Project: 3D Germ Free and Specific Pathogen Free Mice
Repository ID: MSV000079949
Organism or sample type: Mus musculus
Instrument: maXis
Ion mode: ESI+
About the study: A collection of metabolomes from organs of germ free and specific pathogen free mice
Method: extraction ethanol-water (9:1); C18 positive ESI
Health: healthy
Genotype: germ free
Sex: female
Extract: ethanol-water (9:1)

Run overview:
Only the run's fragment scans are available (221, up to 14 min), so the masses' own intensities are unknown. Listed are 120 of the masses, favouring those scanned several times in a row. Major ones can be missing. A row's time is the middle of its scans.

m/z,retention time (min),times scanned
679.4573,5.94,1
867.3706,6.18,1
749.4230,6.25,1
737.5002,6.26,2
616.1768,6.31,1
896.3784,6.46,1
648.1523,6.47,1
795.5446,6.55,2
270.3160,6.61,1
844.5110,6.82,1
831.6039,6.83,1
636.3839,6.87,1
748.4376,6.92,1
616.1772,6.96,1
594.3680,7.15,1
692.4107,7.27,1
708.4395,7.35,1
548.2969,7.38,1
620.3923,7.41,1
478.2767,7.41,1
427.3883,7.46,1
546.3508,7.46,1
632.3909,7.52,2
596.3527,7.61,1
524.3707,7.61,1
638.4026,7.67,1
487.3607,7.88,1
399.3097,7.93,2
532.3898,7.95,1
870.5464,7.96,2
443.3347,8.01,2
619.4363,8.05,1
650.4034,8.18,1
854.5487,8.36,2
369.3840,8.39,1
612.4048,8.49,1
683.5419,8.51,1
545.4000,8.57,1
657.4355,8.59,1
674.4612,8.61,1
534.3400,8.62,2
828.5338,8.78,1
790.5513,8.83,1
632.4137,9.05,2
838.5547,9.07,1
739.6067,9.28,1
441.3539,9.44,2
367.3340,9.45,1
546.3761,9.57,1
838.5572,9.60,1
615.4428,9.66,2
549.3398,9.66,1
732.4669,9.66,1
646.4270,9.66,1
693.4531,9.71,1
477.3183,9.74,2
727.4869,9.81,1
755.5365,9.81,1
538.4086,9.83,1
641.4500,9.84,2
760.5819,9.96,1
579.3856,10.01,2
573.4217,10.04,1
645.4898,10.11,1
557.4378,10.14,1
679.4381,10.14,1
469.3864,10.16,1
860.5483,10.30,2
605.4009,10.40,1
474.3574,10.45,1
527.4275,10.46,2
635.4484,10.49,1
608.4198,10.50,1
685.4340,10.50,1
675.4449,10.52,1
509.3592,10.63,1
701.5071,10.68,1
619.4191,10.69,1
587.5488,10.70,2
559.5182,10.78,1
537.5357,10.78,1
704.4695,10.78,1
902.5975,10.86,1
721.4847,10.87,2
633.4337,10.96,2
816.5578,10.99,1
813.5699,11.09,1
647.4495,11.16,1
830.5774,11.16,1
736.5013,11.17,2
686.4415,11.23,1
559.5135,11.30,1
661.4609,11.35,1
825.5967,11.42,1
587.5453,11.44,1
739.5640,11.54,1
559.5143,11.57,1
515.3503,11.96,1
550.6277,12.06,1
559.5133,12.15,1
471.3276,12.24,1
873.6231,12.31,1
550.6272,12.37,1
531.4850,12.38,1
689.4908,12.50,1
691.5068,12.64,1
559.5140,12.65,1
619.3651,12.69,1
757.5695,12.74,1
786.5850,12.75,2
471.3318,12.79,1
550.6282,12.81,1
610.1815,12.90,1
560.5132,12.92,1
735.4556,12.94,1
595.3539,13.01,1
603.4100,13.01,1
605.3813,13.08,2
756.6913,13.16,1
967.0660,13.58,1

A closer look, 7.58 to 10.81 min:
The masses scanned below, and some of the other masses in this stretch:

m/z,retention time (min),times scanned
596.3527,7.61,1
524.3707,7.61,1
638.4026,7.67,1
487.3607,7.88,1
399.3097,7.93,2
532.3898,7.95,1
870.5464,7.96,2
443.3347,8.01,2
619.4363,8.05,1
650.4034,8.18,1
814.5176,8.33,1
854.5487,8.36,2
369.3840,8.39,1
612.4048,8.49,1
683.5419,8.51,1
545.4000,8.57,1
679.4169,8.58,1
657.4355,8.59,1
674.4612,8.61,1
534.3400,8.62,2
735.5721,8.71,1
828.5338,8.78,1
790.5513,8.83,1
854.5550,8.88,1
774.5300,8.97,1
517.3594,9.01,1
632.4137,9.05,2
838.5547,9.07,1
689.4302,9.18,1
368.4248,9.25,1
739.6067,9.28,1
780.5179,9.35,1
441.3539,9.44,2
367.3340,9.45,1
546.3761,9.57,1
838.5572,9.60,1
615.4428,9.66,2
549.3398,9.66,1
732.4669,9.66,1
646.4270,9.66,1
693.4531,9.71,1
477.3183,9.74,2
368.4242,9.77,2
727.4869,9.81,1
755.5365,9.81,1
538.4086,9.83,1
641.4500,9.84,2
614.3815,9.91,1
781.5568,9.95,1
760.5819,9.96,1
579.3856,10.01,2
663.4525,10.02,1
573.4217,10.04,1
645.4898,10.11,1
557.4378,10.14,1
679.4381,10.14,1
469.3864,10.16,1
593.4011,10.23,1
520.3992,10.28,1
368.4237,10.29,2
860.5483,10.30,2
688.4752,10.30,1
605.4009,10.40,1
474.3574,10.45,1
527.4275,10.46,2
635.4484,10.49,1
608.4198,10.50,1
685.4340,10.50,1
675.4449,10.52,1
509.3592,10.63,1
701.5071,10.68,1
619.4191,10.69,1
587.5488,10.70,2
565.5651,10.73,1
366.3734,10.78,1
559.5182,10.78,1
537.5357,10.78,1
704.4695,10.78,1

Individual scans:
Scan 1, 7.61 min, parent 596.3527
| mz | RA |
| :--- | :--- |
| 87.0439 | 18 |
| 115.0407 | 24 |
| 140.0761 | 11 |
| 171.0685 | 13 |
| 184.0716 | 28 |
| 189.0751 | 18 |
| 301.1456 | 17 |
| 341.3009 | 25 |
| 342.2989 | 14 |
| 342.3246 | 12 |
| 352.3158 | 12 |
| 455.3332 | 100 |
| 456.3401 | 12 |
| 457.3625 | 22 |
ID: Losses from the precursor: C2H8NO4P to 455.3332. The ion is C28H55NO10P+. A better scan would help confirm this.

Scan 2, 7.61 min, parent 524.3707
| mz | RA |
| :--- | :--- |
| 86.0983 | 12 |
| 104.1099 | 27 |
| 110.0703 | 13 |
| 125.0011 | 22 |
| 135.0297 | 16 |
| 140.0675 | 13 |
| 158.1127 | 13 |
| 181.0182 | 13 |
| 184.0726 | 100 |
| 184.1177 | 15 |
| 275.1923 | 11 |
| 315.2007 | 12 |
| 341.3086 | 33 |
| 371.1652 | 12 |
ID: The ion is C26H55NO7P+.

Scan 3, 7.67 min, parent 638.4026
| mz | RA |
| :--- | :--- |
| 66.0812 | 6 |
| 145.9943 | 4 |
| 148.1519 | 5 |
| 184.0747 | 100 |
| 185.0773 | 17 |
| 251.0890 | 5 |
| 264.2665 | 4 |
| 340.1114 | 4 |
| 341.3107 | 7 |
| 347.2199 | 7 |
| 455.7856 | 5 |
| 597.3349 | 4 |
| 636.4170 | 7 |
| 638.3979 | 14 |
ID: Ion formula probably C31H61NO10P+.

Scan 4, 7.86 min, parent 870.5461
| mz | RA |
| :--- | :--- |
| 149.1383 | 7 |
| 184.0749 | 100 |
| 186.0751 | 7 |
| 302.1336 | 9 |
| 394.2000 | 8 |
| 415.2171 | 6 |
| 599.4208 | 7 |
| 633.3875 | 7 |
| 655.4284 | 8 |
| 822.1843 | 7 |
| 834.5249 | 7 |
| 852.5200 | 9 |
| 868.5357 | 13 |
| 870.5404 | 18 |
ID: Ion formula probably C46H81NO12P+. Likely class: Glycerophospholipids.

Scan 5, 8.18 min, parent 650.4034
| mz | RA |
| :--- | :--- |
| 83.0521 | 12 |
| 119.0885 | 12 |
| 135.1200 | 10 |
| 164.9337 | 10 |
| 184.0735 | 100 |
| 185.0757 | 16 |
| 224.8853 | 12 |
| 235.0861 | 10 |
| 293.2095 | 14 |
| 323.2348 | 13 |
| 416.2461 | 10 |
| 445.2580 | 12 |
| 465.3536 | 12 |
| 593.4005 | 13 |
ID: No confident formula. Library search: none.

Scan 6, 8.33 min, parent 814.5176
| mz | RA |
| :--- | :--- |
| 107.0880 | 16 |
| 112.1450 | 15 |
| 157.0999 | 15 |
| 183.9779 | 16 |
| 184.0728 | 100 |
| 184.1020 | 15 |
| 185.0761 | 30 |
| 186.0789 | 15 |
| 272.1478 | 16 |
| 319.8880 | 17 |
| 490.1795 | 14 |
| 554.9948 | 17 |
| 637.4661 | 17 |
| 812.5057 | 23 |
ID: Ion formula probably C43H77NO11P+. A better scan would help confirm this.

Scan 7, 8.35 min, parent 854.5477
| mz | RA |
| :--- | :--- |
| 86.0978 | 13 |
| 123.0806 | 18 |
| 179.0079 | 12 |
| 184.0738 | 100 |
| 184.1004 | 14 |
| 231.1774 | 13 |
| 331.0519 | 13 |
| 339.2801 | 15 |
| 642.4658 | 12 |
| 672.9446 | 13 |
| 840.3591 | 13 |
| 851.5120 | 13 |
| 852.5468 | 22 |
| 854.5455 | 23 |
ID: The ion is C46H81NO11P+. A better scan would help confirm this.

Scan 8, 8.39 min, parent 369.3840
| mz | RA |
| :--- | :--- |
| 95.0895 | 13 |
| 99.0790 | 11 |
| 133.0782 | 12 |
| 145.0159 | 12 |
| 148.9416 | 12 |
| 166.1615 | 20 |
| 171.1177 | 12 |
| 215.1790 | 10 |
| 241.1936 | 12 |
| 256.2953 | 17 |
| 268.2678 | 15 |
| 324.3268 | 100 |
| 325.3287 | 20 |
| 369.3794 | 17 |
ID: Losses from the precursor: C2H7N to 324.3268. Ion formula probably C23H49N2O+.

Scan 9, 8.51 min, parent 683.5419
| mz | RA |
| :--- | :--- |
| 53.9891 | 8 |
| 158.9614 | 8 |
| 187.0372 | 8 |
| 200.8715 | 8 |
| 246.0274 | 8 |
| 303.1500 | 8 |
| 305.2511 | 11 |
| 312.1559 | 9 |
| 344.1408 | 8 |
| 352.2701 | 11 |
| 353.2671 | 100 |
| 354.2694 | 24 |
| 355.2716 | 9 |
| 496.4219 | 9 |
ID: The ion is C38H76NaO8+. A better scan would help confirm this.

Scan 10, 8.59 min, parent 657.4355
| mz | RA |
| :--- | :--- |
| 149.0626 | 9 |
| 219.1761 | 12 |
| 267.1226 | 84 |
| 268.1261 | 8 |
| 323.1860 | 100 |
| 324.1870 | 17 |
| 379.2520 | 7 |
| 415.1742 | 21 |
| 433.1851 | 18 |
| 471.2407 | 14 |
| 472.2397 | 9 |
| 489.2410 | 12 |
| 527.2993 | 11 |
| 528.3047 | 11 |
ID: Tentatively CC(C)(C)c1cc(CCC(=O)OCC(CO)(CO)COC(=O)CCc2cc(C(C)(C)C)c(O)c(C(C)(C)C)c2)cc(C(C)(C)C)c1O (C39H60O8, [M+H]+). Likely class: Benzene and substituted derivatives.
Ranked candidates for C39H60O8 [M+H]+:
CC(C)(C)c1cc(CCC(=O)OCC(CO)(CO)COC(=O)CCc2cc(C(C)(C)C)c(O)c(C(C)(C)C)c2)cc(C(C)(C)C)c1O, p=0.62
CC(C)(C)c1cc(CCC(=O)OCC(C)(COC(=O)CCc2cc(C(C)(C)C)c(O)c(C(C)(C)C)c2)C(O)O)cc(C(C)(C)C)c1O, p=0.07
not listed, p=0.31

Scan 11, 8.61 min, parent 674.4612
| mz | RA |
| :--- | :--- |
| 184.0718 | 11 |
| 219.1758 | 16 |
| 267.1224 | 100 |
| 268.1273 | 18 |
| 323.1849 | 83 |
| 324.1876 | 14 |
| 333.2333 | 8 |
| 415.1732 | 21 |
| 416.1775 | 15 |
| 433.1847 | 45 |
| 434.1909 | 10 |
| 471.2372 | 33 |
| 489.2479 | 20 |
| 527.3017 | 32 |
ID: Comes out with scan 10, and the two masses fit one molecule, C39H60O8, as [M+H]+ there and [M+NH4]+ here. Likely CC(C)(C)c1cc(CCC(=O)OCC(CO)(CO)COC(=O)CCc2cc(C(C)(C)C)c(O)c(C(C)(C)C)c2)cc(C(C)(C)C)c1O (C39H60O8, [M+NH4]+). Likely class: Benzene and substituted derivatives.
Ranked candidates for C39H60O8 [M+NH4]+:
CC(C)(C)c1cc(CCC(=O)OCC(CO)(CO)COC(=O)CCc2cc(C(C)(C)C)c(O)c(C(C)(C)C)c2)cc(C(C)(C)C)c1O, p=0.73
not listed, p=0.27

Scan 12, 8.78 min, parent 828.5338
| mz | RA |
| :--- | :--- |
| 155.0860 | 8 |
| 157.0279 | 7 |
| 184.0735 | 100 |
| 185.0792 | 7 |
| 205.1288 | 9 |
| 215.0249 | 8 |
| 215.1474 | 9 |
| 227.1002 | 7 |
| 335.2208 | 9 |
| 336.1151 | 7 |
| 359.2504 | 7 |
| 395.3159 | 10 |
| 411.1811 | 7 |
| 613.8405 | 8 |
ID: Ion formula probably C44H79NO11P+. A better scan would help confirm this.
Ranked candidates for C44H78NO11P [M+H]+:
CCCCCC=CCC1C(=CC2OC2CCCC(=O)OC(COC(=O)CCCCCCCCCCCCCCC)COP(=O)([O-])OCC[N+](C)(C)C)C(=O)CC1O, p=0.28
not listed, p=0.72

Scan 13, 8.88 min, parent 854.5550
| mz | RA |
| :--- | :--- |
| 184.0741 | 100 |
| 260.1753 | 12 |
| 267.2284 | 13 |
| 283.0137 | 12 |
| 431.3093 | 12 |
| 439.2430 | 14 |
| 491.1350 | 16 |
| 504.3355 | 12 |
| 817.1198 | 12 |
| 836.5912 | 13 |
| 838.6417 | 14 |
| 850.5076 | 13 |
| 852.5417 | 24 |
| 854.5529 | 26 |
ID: Ion formula probably C46H81NO11P+.

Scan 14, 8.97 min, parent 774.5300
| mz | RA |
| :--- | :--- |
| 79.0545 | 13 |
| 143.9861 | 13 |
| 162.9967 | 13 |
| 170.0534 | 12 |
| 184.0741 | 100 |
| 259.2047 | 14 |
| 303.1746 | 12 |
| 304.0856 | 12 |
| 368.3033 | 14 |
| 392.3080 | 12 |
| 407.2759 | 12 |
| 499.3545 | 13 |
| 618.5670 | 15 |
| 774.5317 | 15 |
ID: Tentatively the lipid PS 35:2 (C41H76NO10P, [M+H]+). A better scan would help confirm this.

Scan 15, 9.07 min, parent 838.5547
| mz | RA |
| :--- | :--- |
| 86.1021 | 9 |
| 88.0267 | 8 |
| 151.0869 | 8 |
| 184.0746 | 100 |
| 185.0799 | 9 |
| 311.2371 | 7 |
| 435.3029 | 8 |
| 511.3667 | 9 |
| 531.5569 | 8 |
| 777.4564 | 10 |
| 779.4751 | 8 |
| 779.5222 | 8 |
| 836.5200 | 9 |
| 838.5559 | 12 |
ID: Tentatively the lipid PC 38:6;O2 (C46H80NO10P, [M+H]+).

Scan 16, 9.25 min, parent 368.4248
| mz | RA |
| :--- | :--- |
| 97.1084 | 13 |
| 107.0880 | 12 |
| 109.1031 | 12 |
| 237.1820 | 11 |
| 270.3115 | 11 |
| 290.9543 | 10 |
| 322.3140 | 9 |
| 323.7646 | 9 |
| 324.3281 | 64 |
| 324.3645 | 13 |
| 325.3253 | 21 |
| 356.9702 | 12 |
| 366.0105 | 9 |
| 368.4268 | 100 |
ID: Ion formula probably C25H54N+. Some main peaks are unassigned, so the spectrum may be mixed.

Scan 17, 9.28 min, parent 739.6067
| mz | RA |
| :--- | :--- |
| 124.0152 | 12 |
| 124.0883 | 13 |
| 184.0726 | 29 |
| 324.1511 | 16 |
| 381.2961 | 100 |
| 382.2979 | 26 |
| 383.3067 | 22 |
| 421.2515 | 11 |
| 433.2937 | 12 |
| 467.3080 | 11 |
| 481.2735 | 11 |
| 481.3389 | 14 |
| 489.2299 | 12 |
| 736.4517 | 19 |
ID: The ion is C42H84NaO8+. A better scan would help confirm this.

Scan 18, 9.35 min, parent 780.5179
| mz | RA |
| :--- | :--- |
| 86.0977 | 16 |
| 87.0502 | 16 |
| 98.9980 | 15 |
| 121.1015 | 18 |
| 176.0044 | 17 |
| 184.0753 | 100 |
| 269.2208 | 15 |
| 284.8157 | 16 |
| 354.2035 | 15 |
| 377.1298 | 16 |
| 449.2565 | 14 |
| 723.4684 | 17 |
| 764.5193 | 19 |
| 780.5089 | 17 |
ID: Ion formula probably C43H75NO9P+.

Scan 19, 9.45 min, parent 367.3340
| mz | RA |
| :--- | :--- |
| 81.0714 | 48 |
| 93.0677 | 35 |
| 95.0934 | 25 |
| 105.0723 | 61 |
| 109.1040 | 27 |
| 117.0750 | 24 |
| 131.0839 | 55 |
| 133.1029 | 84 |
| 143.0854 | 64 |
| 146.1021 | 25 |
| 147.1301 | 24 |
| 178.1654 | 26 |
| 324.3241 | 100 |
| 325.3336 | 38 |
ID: Ion formula probably C27H43+. A better scan would help confirm this. Some main peaks are unassigned, so the spectrum may be mixed.

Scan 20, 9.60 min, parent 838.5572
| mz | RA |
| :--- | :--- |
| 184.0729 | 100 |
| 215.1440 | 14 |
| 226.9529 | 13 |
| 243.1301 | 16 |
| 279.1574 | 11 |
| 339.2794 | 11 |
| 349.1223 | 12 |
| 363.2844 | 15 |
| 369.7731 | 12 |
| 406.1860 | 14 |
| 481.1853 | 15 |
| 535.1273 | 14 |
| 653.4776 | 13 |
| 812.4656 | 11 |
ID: Ion formula probably C46H81NO10P+. Likely class: Glycerophospholipids.

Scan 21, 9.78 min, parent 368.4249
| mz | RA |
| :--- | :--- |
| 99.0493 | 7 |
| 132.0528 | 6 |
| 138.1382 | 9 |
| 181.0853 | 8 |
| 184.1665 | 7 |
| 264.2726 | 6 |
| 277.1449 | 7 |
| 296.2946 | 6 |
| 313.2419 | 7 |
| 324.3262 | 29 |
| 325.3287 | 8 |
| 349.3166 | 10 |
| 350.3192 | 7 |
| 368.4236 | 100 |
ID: Ion formula probably C25H54N+. A better scan would help confirm this.

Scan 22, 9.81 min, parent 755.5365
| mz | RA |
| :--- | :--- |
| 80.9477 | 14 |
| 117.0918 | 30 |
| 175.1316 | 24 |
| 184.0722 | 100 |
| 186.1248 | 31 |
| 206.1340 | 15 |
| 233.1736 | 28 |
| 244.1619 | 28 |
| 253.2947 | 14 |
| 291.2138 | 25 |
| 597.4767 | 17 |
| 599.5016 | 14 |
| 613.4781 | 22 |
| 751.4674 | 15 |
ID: Low-mass fragments fit 117.0918 C6H13O2+. No confident formula. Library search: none.

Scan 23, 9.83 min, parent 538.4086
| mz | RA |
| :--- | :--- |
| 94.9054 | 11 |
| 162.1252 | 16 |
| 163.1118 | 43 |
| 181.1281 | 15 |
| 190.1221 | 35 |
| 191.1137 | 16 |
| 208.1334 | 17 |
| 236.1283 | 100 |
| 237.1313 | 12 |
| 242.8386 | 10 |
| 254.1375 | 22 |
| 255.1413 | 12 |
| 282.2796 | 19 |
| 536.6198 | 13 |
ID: Ion formula probably C31H56NO6+.
Ranked candidates for C31H55NO6 [M+H]+:
Malyngamide E, CCCCCCCC(C)CC(CC=CCCC(=O)NC(COC)C(O)C1=CC(C)C(O)C(C)(C)C1=O)OC, p=0.13
CCCCCCCC(C)CC(CC=CCCC(=O)NCC(O)(COC)C1=CC(C)C(O)C(C)(C)C1=O)OC, p=0.05
not listed, p=0.82

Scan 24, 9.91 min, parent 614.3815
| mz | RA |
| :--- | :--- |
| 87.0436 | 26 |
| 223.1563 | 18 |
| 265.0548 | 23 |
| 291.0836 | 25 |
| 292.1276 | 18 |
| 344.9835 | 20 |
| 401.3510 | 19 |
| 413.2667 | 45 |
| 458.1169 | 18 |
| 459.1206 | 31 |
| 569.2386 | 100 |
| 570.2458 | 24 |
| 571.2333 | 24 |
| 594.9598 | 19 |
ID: Low-mass fragments fit 87.0436 C4H7O2+. No confident formula. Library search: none.

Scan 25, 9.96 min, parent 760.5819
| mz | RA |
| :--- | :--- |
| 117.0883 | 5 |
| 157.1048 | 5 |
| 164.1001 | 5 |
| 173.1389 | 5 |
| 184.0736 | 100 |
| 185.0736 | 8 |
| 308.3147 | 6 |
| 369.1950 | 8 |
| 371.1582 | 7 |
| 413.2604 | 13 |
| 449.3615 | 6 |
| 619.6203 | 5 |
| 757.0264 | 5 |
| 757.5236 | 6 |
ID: PC 34:1, C42H82NO8P, [M+H]+; phosphatidylcholine by its class-specific fragments. Sum composition; the individual chains are not resolved.

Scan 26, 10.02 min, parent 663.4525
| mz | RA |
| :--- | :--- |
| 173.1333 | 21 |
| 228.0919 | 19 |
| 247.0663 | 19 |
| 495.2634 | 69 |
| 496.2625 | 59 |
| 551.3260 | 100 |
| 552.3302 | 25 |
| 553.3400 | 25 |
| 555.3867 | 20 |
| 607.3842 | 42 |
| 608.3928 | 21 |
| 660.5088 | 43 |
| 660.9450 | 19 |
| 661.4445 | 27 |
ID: [M+H]+ of C42H63O4P; a weak lead is Tris(2,4-di-tert-butylphenyl)phosphate, CC(C)(C)c1ccc(OP(=O)(Oc2ccc(C(C)(C)C)cc2C(C)(C)C)Oc2ccc(C(C)(C)C)cc2C(C)(C)C)c(C(C)(C)C)c1 or something close to it. Some main peaks are unassigned, so the spectrum may be mixed.

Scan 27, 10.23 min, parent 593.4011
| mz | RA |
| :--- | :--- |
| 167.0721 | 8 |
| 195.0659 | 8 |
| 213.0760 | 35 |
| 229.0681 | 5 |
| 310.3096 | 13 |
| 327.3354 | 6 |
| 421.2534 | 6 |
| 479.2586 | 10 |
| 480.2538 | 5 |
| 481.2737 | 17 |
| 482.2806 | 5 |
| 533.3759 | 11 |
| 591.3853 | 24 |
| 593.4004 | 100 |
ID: Ion formula probably C32H58NaO8+. A better scan would help confirm this.

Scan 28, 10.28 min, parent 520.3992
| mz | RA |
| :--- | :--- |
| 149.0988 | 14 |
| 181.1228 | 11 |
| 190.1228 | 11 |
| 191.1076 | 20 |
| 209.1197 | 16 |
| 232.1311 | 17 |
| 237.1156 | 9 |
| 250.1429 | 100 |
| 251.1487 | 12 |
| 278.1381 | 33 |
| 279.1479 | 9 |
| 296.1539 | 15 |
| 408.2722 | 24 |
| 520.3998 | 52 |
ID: Ion formula probably C31H54NO5+. A better scan would help confirm this.

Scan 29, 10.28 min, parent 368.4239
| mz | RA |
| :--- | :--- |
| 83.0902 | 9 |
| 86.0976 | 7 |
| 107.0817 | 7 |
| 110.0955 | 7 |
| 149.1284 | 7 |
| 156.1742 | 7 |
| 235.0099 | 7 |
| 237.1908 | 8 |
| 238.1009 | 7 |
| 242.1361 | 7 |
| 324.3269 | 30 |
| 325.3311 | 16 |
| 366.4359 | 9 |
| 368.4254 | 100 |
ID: Ion formula probably C25H54N+. A better scan would help confirm this.

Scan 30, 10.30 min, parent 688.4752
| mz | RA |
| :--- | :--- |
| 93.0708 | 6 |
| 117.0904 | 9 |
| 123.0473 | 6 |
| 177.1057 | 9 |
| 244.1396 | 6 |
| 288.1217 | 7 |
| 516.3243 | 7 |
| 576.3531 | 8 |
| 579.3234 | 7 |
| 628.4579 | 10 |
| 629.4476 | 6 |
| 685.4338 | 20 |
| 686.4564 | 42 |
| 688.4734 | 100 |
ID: Losses from the precursor: C2H4O2 to 628.4579. Low-mass fragments fit 93.0708 C7H9+. No confident formula. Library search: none.

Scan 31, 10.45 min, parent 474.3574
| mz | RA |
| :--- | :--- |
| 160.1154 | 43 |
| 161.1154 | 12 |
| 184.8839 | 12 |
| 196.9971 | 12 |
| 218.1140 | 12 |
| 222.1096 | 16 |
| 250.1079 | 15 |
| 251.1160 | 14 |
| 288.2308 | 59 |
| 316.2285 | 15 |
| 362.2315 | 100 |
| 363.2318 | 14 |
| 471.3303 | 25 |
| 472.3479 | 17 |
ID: Ion formula probably C29H48NO4+.

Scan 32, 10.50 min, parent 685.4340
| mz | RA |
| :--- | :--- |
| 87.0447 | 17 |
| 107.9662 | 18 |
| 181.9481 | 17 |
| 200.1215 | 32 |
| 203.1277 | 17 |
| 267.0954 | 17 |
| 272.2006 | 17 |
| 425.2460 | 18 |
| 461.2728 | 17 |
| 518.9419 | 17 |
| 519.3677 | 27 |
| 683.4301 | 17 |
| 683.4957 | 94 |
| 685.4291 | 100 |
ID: Low-mass fragments fit 87.0447 C4H7O2+. No confident formula. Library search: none.

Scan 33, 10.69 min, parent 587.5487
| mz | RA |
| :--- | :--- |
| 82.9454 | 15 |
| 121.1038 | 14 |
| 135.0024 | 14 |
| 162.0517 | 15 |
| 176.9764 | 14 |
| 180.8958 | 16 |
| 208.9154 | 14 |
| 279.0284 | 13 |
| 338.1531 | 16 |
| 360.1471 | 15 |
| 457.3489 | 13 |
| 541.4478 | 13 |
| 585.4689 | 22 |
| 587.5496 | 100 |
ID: Ion formula probably C36H72N2NaO2+. Another ion of the same compound would help confirm this. Some main peaks are unassigned, so the spectrum may be mixed.

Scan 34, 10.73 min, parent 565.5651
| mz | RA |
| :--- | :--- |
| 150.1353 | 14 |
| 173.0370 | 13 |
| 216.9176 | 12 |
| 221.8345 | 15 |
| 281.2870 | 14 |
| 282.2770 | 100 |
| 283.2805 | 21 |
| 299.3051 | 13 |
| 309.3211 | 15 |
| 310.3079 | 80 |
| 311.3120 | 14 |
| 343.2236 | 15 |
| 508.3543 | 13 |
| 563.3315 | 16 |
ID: The ion is C36H73N2O2+. A better scan would help confirm this.

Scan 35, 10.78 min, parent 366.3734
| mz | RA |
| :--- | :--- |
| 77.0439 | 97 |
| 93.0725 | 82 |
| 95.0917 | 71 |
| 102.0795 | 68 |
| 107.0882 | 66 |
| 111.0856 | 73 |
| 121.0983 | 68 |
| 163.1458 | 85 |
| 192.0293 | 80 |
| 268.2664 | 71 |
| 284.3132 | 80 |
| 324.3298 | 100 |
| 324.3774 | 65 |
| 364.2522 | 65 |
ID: Ion formula probably C24H48NO+. A better scan would help confirm this. Some main peaks are unassigned, so the spectrum may be mixed.

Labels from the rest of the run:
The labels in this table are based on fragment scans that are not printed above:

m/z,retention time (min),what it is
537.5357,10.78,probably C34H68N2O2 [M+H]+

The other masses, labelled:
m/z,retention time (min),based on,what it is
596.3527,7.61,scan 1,probably C28H55NO10P+
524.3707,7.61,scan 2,probably C26H55NO7P+
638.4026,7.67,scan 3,tentatively C31H61NO10P+
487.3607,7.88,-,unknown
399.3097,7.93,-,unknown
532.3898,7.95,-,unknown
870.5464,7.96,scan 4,tentatively C46H81NO12P+
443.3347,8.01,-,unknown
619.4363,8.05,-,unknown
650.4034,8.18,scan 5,unknown
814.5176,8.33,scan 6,tentatively C43H77NO11P+
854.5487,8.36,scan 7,probably C46H81NO11P+
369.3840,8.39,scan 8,tentatively C23H49N2O+
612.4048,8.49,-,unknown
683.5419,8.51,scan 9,probably C38H76NaO8+
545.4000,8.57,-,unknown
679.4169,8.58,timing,"probably [M+Na]+ of the molecule that gives 674.4612 (C39H60O8), usually a lab contaminant"
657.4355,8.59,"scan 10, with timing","probably [M+H]+ of the molecule that gives 674.4612 (C39H60O8), usually a lab contaminant"
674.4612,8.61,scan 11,"likely CC(C)(C)c1cc(CCC(=O)OCC(CO)(CO)COC(=O)CCc2cc(C(C)(C)C)c(O)c(C(C)(C)C)c2)cc(C(C)(C)C)c1O, C39H60O8 [M+NH4]+, usually a lab contaminant"
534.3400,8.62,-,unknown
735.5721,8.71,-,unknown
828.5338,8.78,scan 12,tentatively C44H79NO11P+
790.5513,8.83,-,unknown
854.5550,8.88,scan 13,tentatively C46H81NO11P+
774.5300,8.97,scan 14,"tentatively PS 35:2, C41H76NO10P [M+H]+"
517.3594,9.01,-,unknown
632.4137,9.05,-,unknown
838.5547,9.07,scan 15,"tentatively PC 38:6;O2, C46H80NO10P [M+H]+"
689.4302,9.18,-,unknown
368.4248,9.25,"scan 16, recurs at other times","tentatively C25H54N+ (the spectrum may be mixed) (perhaps background, or a peak's tail)"
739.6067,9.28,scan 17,probably C42H84NaO8+
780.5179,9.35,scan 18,tentatively C43H75NO9P+
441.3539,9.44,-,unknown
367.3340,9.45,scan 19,tentatively C27H43+ (the spectrum may be mixed)
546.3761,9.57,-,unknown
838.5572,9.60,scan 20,tentatively C46H81NO10P+
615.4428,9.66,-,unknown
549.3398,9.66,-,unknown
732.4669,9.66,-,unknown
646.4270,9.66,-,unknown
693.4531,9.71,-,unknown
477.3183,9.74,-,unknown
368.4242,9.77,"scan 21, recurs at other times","tentatively C25H54N+ (perhaps background, or a peak's tail)"
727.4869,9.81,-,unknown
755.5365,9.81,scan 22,unknown
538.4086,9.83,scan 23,tentatively C31H56NO6+
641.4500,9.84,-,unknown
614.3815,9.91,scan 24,unknown
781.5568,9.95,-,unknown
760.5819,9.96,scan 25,"PC 34:1, C42H82NO8P [M+H]+"
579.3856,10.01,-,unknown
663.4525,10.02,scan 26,"tentatively Tris(2,4-di-tert-butylphenyl)phosphate or an isomer, C42H63O4P [M+H]+ (the spectrum may be mixed), usually a lab contaminant"
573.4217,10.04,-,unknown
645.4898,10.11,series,"probably an ethoxylated polymer, in a series 44.026 Da apart in neutral mass"
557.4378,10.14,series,"probably an ethoxylated polymer, in a series 44.026 Da apart in neutral mass"
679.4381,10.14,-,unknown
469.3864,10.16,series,"probably an ethoxylated polymer, in a series 44.026 Da apart in neutral mass"
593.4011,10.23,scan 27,tentatively C32H58NaO8+
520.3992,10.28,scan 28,tentatively C31H54NO5+
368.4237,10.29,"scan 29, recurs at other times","tentatively C25H54N+ (perhaps background, or a peak's tail)"
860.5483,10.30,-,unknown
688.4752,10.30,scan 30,unknown
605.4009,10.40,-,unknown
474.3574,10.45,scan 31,tentatively C29H48NO4+
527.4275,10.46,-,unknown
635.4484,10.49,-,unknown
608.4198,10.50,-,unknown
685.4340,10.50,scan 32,unknown
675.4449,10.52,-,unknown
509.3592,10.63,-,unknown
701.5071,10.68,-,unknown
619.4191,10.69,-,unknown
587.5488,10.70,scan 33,tentatively C36H72N2NaO2+ (the spectrum may be mixed)
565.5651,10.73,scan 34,probably C36H73N2O2+
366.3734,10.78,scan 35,tentatively C24H48NO+ (the spectrum may be mixed)
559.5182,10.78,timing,probably [M+Na]+ of the molecule that gives 537.5357 (C34H68N2O2)
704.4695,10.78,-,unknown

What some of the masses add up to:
- At 8.61 min, 3 masses probably come from one molecule, likely CC(C)(C)c1cc(CCC(=O)OCC(CO)(CO)COC(=O)CCc2cc(C(C)(C)C)c(O)c(C(C)(C)C)c2)cc(C(C)(C)C)c1O (C39H60O8), usually a lab contaminant: 674.4612 [M+NH4]+, 657.4355 [M+H]+ and 679.4169 [M+Na]+.
- At 10.78 min, 2 masses probably come from one molecule, C34H68N2O2: 537.5357 [M+H]+ and 559.5182 [M+Na]+.